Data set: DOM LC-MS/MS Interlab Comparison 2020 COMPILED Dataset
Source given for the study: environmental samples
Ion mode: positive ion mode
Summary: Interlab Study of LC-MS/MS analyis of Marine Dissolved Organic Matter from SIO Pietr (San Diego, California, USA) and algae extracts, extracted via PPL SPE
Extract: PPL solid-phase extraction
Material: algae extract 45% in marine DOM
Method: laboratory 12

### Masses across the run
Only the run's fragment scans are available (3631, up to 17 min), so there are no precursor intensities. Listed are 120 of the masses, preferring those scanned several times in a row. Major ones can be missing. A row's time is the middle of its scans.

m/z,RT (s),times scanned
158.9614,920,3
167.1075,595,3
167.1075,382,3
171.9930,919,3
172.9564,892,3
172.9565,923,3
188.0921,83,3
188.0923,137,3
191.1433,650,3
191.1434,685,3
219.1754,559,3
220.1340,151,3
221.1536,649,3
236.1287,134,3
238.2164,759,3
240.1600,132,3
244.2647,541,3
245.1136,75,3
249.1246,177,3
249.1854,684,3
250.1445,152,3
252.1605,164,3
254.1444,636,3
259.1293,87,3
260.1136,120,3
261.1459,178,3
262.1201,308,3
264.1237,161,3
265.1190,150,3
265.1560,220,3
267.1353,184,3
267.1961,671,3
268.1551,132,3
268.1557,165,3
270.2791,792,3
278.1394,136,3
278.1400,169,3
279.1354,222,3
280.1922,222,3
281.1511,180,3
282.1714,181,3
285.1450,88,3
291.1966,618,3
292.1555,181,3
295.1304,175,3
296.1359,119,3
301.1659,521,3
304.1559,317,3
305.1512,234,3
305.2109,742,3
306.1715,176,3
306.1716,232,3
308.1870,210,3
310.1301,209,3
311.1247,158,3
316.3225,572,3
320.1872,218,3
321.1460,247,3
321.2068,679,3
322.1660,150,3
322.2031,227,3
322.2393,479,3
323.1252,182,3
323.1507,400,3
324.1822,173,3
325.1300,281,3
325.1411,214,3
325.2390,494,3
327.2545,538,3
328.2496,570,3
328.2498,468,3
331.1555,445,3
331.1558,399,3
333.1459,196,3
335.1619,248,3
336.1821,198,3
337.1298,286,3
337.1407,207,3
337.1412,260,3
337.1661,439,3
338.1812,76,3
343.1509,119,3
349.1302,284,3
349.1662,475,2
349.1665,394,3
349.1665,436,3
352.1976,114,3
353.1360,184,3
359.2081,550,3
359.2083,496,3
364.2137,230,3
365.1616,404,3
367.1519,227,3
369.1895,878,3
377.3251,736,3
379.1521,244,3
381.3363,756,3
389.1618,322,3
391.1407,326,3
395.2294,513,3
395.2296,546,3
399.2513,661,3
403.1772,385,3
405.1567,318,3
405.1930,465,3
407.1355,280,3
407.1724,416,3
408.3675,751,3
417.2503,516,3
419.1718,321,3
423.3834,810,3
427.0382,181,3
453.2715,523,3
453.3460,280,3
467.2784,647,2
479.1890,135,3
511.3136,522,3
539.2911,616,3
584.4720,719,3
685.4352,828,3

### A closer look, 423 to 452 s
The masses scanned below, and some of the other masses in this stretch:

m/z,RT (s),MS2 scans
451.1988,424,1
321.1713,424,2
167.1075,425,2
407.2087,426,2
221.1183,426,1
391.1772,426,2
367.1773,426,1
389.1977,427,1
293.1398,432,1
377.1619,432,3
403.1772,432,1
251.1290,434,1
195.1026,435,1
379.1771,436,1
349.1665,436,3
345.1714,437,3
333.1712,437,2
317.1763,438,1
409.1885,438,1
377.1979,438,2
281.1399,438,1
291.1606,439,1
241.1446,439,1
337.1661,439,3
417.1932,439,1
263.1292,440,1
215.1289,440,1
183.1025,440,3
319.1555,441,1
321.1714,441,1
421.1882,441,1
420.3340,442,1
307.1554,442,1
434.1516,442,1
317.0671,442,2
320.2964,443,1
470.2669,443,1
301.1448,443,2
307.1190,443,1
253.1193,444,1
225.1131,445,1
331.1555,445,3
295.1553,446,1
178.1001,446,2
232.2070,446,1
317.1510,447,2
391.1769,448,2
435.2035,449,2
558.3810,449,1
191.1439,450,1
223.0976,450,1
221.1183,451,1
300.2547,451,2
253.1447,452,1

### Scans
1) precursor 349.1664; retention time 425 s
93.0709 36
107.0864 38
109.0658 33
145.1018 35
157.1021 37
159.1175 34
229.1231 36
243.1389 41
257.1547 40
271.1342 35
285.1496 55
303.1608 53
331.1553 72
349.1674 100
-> Ion formula C19H25O6+; adduct and structure open. Confidence 1.00.
Assigned peaks:
93.0709 C7H9+
107.0864 C8H11+
109.0658 C7H9O+
145.1018 C11H13+
157.1021 C12H13+
159.1175 C12H15+
229.1231 C15H17O2+
243.1389 C16H19O2+
257.1547 C17H21O2+ (loss of C2H4O4)
271.1342 C17H19O3+ (loss of C2H6O3)
285.1496 C18H21O3+ (loss of CH2O2 + H2O)
303.1608 C18H23O4+ (loss of CH2O2)
331.1553 C19H23O5+ (loss of H2O)
349.1674 C19H25O6+ (precursor)

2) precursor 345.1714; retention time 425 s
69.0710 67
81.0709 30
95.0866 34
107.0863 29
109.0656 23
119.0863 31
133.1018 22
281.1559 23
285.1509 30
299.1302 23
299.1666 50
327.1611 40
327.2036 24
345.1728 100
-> Ion formula C20H25O5+; adduct and structure open. Confidence 1.00.
Assigned peaks:
69.0710 C5H9+
81.0709 C6H9+
95.0866 C7H11+
107.0863 C8H11+
109.0656 C7H9O+
119.0863 C9H11+
281.1559 C19H21O2+ (loss of CH2O2 + H2O)
285.1509 C18H21O3+ (loss of C2H4O2)
299.1302 C18H19O4+ (loss of C2H6O)
299.1666 C19H23O3+ (loss of CH2O2)
327.1611 C20H23O4+ (loss of H2O)
345.1728 C20H25O5+ (precursor)

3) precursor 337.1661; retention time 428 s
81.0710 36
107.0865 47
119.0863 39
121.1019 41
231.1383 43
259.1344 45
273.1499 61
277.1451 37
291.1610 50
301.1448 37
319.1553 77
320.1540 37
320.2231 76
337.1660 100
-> Ion formula C18H25O6+; adduct and structure open. Confidence 0.98.
Assigned peaks:
81.0710 C6H9+
107.0865 C8H11+
119.0863 C9H11+
231.1383 C15H19O2+
259.1344 C16H19O3+ (loss of C2H6O3)
273.1499 C17H21O3+ (loss of CH2O2 + H2O)
277.1451 C16H21O4+ (loss of C2H4O2)
291.1610 C17H23O4+ (loss of CH2O2)
301.1448 C18H21O4+ (loss of 2 H2O)
319.1553 C18H23O5+ (loss of H2O)
337.1660 C18H25O6+ (precursor)

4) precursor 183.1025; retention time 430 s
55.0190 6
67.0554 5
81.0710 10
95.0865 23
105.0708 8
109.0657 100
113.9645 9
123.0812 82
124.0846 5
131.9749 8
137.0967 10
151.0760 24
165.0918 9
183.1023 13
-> Ion formula C10H15O3+; adduct and structure open. Confidence 0.98.
Assigned peaks:
55.0190 C3H3O+
67.0554 C5H7+
81.0710 C6H9+
95.0865 C7H11+ (loss of C3H4O3)
105.0708 C8H9+ (loss of C2H6O3)
109.0657 C7H9O+ (loss of C3H6O2)
137.0967 C9H13O+ (loss of CH2O2)
151.0760 C9H11O2+ (loss of CH4O)
165.0918 C10H13O2+ (loss of H2O)
183.1023 C10H15O3+ (precursor)

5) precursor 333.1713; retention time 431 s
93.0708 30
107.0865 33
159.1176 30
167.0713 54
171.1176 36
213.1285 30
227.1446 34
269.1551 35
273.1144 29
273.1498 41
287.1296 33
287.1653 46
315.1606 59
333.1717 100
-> Ion formula C19H25O5+; adduct and structure open. Confidence 1.00.
Assigned peaks:
93.0708 C7H9+
107.0865 C8H11+
159.1176 C12H15+
167.0713 C9H11O3+
171.1176 C13H15+
213.1285 C15H17O+
227.1446 C16H19O+
269.1551 C18H21O2+ (loss of CH2O2 + H2O)
273.1144 C16H17O4+ (loss of C3H8O)
273.1498 C17H21O3+ (loss of C2H4O2)
287.1296 C17H19O4+ (loss of C2H6O)
287.1653 C18H23O3+ (loss of CH2O2)
315.1606 C19H23O4+ (loss of H2O)
333.1717 C19H25O5+ (precursor)

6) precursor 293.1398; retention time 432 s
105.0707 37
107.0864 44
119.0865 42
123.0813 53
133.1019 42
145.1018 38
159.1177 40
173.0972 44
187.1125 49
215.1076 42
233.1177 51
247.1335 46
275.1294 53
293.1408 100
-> C16H21O5+; most likely C16H20O5 as [M+H]+. No structure assigned. Confidence 0.83.
Assigned peaks:
105.0707 C8H9+
107.0864 C8H11+
119.0865 C9H11+
145.1018 C11H13+
159.1177 C12H15+
173.0972 C12H13O+
187.1125 C13H15O+
215.1076 C14H15O2+ (loss of C2H6O3)
233.1177 C14H17O3+ (loss of C2H4O2)
247.1335 C15H19O3+ (loss of CH2O2)
275.1294 C16H19O4+ (loss of H2O)
293.1408 C16H21O5+ (precursor)

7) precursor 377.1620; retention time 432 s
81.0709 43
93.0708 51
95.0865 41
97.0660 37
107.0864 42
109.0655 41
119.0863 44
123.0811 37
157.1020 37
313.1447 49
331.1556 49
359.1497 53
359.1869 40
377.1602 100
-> C20H25O7+; most likely C20H24O7 as [M+H]+. No structure assigned. Confidence 0.79.
Assigned peaks:
81.0709 C6H9+
93.0708 C7H9+
95.0865 C7H11+
97.0660 C6H9O+
107.0864 C8H11+
109.0655 C7H9O+
119.0863 C9H11+
157.1020 C12H13+
313.1447 C19H21O4+ (loss of CH2O2 + H2O)
331.1556 C19H23O5+ (loss of CH2O2)
359.1497 C20H23O6+ (loss of H2O)
377.1602 C20H25O7+ (precursor)

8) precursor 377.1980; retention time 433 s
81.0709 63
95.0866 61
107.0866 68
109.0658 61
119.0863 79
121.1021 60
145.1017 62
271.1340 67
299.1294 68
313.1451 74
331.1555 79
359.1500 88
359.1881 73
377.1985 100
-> C21H29O6+; most likely C21H28O6 as [M+H]+. No structure assigned. Confidence 0.78.
Assigned peaks:
81.0709 C6H9+
95.0866 C7H11+
107.0866 C8H11+
109.0658 C7H9O+
119.0863 C9H11+
145.1017 C11H13+
271.1340 C17H19O3+
299.1294 C18H19O4+
313.1451 C19H21O4+
331.1555 C19H23O5+ (loss of C2H6O)
359.1881 C21H27O5+ (loss of H2O)
377.1985 C21H29O6+ (precursor)

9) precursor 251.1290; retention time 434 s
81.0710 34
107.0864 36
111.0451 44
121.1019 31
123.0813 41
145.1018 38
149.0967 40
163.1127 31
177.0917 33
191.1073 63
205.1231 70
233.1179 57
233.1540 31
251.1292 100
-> Ion formula C14H19O4+; adduct and structure open. Confidence 1.00.
Assigned peaks:
81.0710 C6H9+
107.0864 C8H11+
111.0451 C6H7O2+
145.1018 C11H13+
149.0967 C10H13O+
163.1127 C11H15O+ (loss of C3H4O3)
177.0917 C11H13O2+ (loss of C3H6O2)
191.1073 C12H15O2+ (loss of C2H4O2)
205.1231 C13H17O2+ (loss of CH2O2)
233.1179 C14H17O3+ (loss of H2O)
251.1292 C14H19O4+ (precursor)

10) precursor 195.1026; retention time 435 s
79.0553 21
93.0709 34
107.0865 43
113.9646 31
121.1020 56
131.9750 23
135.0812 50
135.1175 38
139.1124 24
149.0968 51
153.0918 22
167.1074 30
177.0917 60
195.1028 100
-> Ion formula C11H15O3+; adduct and structure open. Confidence 1.00.
Assigned peaks:
79.0553 C6H7+
93.0709 C7H9+
107.0865 C8H11+ (loss of C3H4O3)
139.1124 C9H15O+ (loss of C2O2)
149.0968 C10H13O+ (loss of CH2O2)
153.0918 C9H13O2+ (loss of C2H2O)
167.1074 C10H15O2+ (loss of CO)
177.0917 C11H13O2+ (loss of H2O)
195.1028 C11H15O3+ (precursor)

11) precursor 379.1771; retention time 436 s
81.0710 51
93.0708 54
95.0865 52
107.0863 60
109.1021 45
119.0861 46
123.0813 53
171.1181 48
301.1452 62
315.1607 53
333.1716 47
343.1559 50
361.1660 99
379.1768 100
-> C20H27O7+; most likely C20H26O7 as [M+H]+. No structure assigned. Confidence 0.91.
Chance of each structure for C20H26O7 [M+H]+:
0.19 Chaparrinone, CC1=CC(=O)C(O)C2(C)C1CC1OC(=O)CC3C(C)C(O)C4(O)OCC13C42
0.05 CC1COC2C1C13OC4OC(=O)CC45C(C(C)(C)C)CC(OC1=O)C35C2O
0.04 CC1COC2CC34C5CC(C(C)(C)C)C36CC(=O)OC6OC4(C(=O)O5)C12O
0.72 other
Assigned peaks:
81.0710 C6H9+
93.0708 C7H9+
95.0865 C7H11+
107.0863 C8H11+
109.1021 C8H13+
119.0861 C9H11+
171.1181 C13H15+
301.1452 C18H21O4+ (loss of C2H6O3)
315.1607 C19H23O4+ (loss of CH2O2 + H2O)
333.1716 C19H25O5+ (loss of CH2O2)
343.1559 C20H23O5+ (loss of 2 H2O)
361.1660 C20H25O6+ (loss of H2O)
379.1768 C20H27O7+ (precursor)

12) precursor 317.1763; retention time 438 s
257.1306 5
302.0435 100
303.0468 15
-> Best ion formula, uncertain: C19H25O4+. A better scan would help confirm this.

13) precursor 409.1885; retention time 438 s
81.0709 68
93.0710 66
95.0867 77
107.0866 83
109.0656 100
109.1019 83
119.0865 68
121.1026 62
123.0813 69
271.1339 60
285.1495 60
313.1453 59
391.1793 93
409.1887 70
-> Best ion formula, uncertain: C21H29O8+. Confidence 0.60.
Assigned peaks:
81.0709 C6H9+
93.0710 C7H9+
95.0867 C7H11+
107.0866 C8H11+
109.0656 C7H9O+
109.1019 C8H13+
119.0865 C9H11+
271.1339 C17H19O3+
285.1495 C18H21O3+
313.1453 C19H21O4+
391.1793 C21H27O7+ (loss of H2O)
409.1887 C21H29O8+ (precursor)

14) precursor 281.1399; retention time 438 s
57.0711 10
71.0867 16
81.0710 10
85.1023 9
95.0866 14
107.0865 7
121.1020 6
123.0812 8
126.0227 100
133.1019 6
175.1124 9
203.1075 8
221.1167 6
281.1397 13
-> Ion formula C15H21O5+; adduct and structure open. Much of the strong signal is not assigned to this ion.

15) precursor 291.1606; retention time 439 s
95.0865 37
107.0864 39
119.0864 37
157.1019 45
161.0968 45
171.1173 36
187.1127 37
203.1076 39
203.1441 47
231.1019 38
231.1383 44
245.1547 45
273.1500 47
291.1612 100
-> Ion formula C17H23O4+; adduct and structure open. Confidence 0.99.
Assigned peaks:
95.0865 C7H11+
107.0864 C8H11+
119.0864 C9H11+
157.1019 C12H13+
161.0968 C11H13O+
171.1173 C13H15+
187.1127 C13H15O+
203.1076 C13H15O2+ (loss of C4H8O2)
203.1441 C14H19O+ (loss of C3H4O3)
231.1019 C14H15O3+ (loss of C3H8O)
231.1383 C15H19O2+ (loss of C2H4O2)
245.1547 C16H21O2+ (loss of CH2O2)
273.1500 C17H21O3+ (loss of H2O)
291.1612 C17H23O4+ (precursor)

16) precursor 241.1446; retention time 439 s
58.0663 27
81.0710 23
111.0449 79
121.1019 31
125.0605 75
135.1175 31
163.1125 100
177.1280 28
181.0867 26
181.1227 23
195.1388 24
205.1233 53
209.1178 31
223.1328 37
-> Ion formula C13H21O4+; adduct and structure open. Confidence 0.99.
Assigned peaks:
81.0710 C6H9+
111.0449 C6H7O2+
125.0605 C7H9O2+
135.1175 C10H15+
163.1125 C11H15O+ (loss of C2H6O3)
177.1280 C12H17O+ (loss of CH2O2 + H2O)
181.0867 C10H13O3+ (loss of C3H8O)
181.1227 C11H17O2+ (loss of C2H4O2)
195.1388 C12H19O2+ (loss of CH2O2)
205.1233 C13H17O2+ (loss of 2 H2O)
209.1178 C12H17O3+ (loss of CH4O)

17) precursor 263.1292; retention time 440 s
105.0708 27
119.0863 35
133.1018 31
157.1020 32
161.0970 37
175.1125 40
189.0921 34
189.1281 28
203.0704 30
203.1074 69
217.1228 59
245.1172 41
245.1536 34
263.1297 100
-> Ion formula C15H19O4+; adduct and structure open. Confidence 1.00.
Assigned peaks:
105.0708 C8H9+
119.0863 C9H11+
157.1020 C12H13+
161.0970 C11H13O+
175.1125 C12H15O+ (loss of C3H4O3)
189.0921 C12H13O2+ (loss of C3H6O2)
189.1281 C13H17O+ (loss of C2H2O3)
203.0704 C12H11O3+ (loss of C3H8O)
203.1074 C13H15O2+ (loss of C2H4O2)
217.1228 C14H17O2+ (loss of CH2O2)
245.1172 C15H17O3+ (loss of H2O)
263.1297 C15H19O4+ (precursor)

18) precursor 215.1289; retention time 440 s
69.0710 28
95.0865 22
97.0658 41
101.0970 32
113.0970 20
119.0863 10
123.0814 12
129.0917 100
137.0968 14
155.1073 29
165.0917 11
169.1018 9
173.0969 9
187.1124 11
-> Ion formula C11H19O4+; adduct and structure open. Confidence 0.99.
Assigned peaks:
69.0710 C5H9+
95.0865 C7H11+
97.0658 C6H9O+
101.0970 C6H13O+
113.0970 C7H13O+
119.0863 C9H11+
129.0917 C7H13O2+ (loss of C4H6O2)
137.0968 C9H13O+ (loss of C2H6O3)
155.1073 C9H15O2+ (loss of C2H4O2)
165.0917 C10H13O2+

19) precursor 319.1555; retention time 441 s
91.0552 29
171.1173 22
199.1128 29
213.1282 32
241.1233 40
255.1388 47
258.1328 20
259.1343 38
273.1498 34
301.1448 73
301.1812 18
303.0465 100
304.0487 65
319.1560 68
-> C18H23O5+; most likely C18H22O5 as [M+H]+. No structure assigned. Confidence 0.89.
Assigned peaks:
91.0552 C7H7+
171.1173 C13H15+
199.1128 C14H15O+
213.1282 C15H17O+
241.1233 C16H17O2+ (loss of C2H6O3)
255.1388 C17H19O2+ (loss of CH2O2 + H2O)
259.1343 C16H19O3+ (loss of C2H4O2)
273.1498 C17H21O3+ (loss of CH2O2)
301.1448 C18H21O4+ (loss of H2O)
319.1560 C18H23O5+ (precursor)

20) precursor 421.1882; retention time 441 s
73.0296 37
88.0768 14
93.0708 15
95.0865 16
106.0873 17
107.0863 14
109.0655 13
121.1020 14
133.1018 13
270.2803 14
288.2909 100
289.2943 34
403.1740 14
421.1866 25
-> Best ion formula, uncertain: C22H29O8+. Confidence 0.88.
Assigned peaks:
73.0296 C3H5O2+
93.0708 C7H9+
95.0865 C7H11+
107.0863 C8H11+
109.0655 C7H9O+
421.1866 C22H29O8+ (precursor)

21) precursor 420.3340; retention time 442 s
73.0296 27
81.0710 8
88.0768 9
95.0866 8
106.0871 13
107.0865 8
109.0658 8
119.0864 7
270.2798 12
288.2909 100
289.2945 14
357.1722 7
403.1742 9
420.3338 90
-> Best ion formula, uncertain: C22H46NO6+. A better scan would help confirm this. Confidence 0.78.
Assigned peaks:
73.0296 C3H5O2+
81.0710 C6H9+
88.0768 C4H10NO+
95.0866 C7H11+
106.0871 C4H12NO2+
107.0865 C8H11+
109.0658 C7H9O+
119.0864 C9H11+
270.2798 C17H36NO+
288.2909 C17H38NO2+
420.3338 C22H46NO6+ (precursor)

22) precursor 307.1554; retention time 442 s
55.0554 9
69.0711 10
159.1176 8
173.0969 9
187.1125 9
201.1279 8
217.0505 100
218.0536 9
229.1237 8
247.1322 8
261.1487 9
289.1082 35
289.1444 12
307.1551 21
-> C17H23O5+; most likely C17H22O5 as [M+H]+. No structure assigned. Much of the strong signal is not assigned to this ion.

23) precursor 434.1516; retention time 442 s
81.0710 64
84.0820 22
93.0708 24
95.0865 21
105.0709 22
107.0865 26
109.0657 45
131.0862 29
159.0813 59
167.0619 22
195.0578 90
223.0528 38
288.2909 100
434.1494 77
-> By mass alone: 131.0862 C10H11+, 109.0657 C7H9O+, 107.0865 C8H11+, 105.0709 C8H9+, 95.0865 C7H11+, 93.0708 C7H9+, 84.0820 C5H10N+, 81.0710 C6H9+.

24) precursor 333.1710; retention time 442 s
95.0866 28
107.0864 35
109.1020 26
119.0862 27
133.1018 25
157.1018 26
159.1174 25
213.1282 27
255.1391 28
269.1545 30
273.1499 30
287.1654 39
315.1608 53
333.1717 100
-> Ion formula C19H25O5+; adduct and structure open. Confidence 1.00.
Assigned peaks:
95.0866 C7H11+
107.0864 C8H11+
109.1020 C8H13+
119.0862 C9H11+
157.1018 C12H13+
159.1174 C12H15+
213.1282 C15H17O+
255.1391 C17H19O2+ (loss of C2H6O3)
269.1545 C18H21O2+ (loss of CH2O2 + H2O)
273.1499 C17H21O3+ (loss of C2H4O2)
287.1654 C18H23O3+ (loss of CH2O2)
315.1608 C19H23O4+ (loss of H2O)
333.1717 C19H25O5+ (precursor)

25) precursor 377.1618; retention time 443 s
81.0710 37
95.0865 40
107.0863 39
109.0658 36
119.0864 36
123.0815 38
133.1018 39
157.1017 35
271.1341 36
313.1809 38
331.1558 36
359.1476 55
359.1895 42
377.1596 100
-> Best ion formula, uncertain: C20H25O7+. Confidence 0.83.
Assigned peaks:
81.0710 C6H9+
95.0865 C7H11+
107.0863 C8H11+
109.0658 C7H9O+
119.0864 C9H11+
157.1017 C12H13+
271.1341 C17H19O3+
331.1558 C19H23O5+ (loss of CH2O2)
377.1596 C20H25O7+ (precursor)

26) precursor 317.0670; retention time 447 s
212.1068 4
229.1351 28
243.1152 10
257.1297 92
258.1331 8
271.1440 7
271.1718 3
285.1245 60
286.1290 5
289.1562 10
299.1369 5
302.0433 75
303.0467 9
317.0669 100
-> Ion formula C16H13O7+; adduct and structure open.

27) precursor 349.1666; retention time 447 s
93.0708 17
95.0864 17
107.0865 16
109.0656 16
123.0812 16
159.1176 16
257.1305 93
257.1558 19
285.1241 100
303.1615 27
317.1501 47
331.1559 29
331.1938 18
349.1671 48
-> C19H25O6+; most likely C19H24O6 as [M+H]+. No structure assigned. Confidence 0.78.
Assigned peaks:
93.0708 C7H9+
95.0864 C7H11+
107.0865 C8H11+
109.0656 C7H9O+
159.1176 C12H15+
257.1558 C17H21O2+ (loss of C2H4O4)
303.1615 C18H23O4+ (loss of CH2O2)
331.1559 C19H23O5+ (loss of H2O)
349.1671 C19H25O6+ (precursor)

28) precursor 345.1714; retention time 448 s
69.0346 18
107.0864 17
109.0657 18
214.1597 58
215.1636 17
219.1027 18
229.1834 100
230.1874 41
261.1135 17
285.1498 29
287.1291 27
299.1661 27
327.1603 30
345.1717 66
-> C20H25O5+; most likely C20H24O5 as [M+H]+. No structure assigned. Confidence 0.81.
Assigned peaks:
69.0346 C4H5O+
107.0864 C8H11+
109.0657 C7H9O+
219.1027 C13H15O3+
261.1135 C15H17O4+ (loss of C5H8O)
285.1498 C18H21O3+ (loss of C2H4O2)
287.1291 C17H19O4+ (loss of C3H6O)
299.1661 C19H23O3+ (loss of CH2O2)
327.1603 C20H23O4+ (loss of H2O)
345.1717 C20H25O5+ (precursor)

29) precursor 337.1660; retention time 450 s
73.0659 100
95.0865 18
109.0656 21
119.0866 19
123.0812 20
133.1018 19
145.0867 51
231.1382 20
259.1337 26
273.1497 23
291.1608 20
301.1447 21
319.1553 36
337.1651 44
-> C18H25O6+; most likely C18H24O6 as [M+H]+. No structure assigned. Confidence 0.84.
Assigned peaks:
73.0659 C4H9O+
95.0865 C7H11+
109.0656 C7H9O+
119.0866 C9H11+
145.0867 C7H13O3+
231.1382 C15H19O2+
259.1337 C16H19O3+ (loss of C2H6O3)
273.1497 C17H21O3+ (loss of CH2O2 + H2O)
291.1608 C17H23O4+ (loss of CH2O2)
301.1447 C18H21O4+ (loss of 2 H2O)
319.1553 C18H23O5+ (loss of H2O)
337.1651 C18H25O6+ (precursor)

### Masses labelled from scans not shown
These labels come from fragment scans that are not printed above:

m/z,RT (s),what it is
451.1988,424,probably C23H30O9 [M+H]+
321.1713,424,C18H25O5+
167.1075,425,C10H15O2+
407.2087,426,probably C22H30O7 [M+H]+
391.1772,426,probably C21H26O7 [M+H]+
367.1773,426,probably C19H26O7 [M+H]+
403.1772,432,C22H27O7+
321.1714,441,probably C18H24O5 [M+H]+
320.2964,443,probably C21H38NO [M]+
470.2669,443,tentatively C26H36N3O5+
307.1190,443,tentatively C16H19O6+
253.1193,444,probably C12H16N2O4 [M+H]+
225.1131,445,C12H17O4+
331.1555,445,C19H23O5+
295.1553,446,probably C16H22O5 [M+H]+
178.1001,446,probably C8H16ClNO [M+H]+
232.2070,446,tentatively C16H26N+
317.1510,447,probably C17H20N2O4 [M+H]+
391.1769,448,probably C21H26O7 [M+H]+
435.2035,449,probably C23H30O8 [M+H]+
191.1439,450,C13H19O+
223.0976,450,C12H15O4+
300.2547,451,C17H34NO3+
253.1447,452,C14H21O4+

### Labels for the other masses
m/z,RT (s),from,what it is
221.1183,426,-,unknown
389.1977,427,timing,probably [M+H-H2O]+ of the molecule that gives 407.2087 (C22H30O7)
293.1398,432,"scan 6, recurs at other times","probably C16H20O5 [M+H]+ (perhaps background, or a peak's tail)"
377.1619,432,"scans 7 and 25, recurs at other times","probably C20H24O7 [M+H]+ (perhaps background, or a peak's tail)"
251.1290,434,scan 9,C14H19O4+
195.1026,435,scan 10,C11H15O3+
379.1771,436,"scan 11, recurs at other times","probably C20H26O7 [M+H]+ (perhaps background, or a peak's tail)"
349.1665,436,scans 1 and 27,probably C19H24O6 [M+H]+
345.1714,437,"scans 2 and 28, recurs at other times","probably C20H24O5 [M+H]+ (perhaps background, or a peak's tail)"
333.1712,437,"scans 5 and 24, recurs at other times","C19H25O5+ (perhaps background, or a peak's tail)"
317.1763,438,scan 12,tentatively C19H25O4+
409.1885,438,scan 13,tentatively C21H29O8+
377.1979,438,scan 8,probably C21H28O6 [M+H]+
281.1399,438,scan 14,probably C15H21O5+ (the spectrum may be mixed)
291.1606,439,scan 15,C17H23O4+
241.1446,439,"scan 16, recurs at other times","C13H21O4+ (perhaps background, or a peak's tail)"
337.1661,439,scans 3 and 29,probably C18H24O6 [M+H]+
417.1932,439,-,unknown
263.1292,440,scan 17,C15H19O4+
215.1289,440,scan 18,C11H19O4+
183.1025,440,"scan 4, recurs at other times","C10H15O3+ (perhaps background, or a peak's tail)"
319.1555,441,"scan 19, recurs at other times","probably C18H22O5 [M+H]+ (perhaps background, or a peak's tail)"
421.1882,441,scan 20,tentatively C22H29O8+
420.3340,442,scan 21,tentatively C22H46NO6+
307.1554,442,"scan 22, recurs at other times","probably C17H22O5 [M+H]+ (the spectrum may be mixed) (perhaps background, or a peak's tail)"
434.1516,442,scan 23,unknown
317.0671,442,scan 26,probably C16H13O7+
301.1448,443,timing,probably [M+H-2H2O]+ of the molecule that gives 337.1661 (C18H24O6)
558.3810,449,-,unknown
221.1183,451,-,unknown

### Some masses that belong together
- At 426 s, 2 masses probably come from one molecule, C22H30O7: 407.2087 [M+H]+ and 389.1977 [M+H-H2O]+.
- At 439 s, 2 masses probably come from one molecule, C18H24O6: 337.1661 [M+H]+ and 301.1448 [M+H-2H2O]+.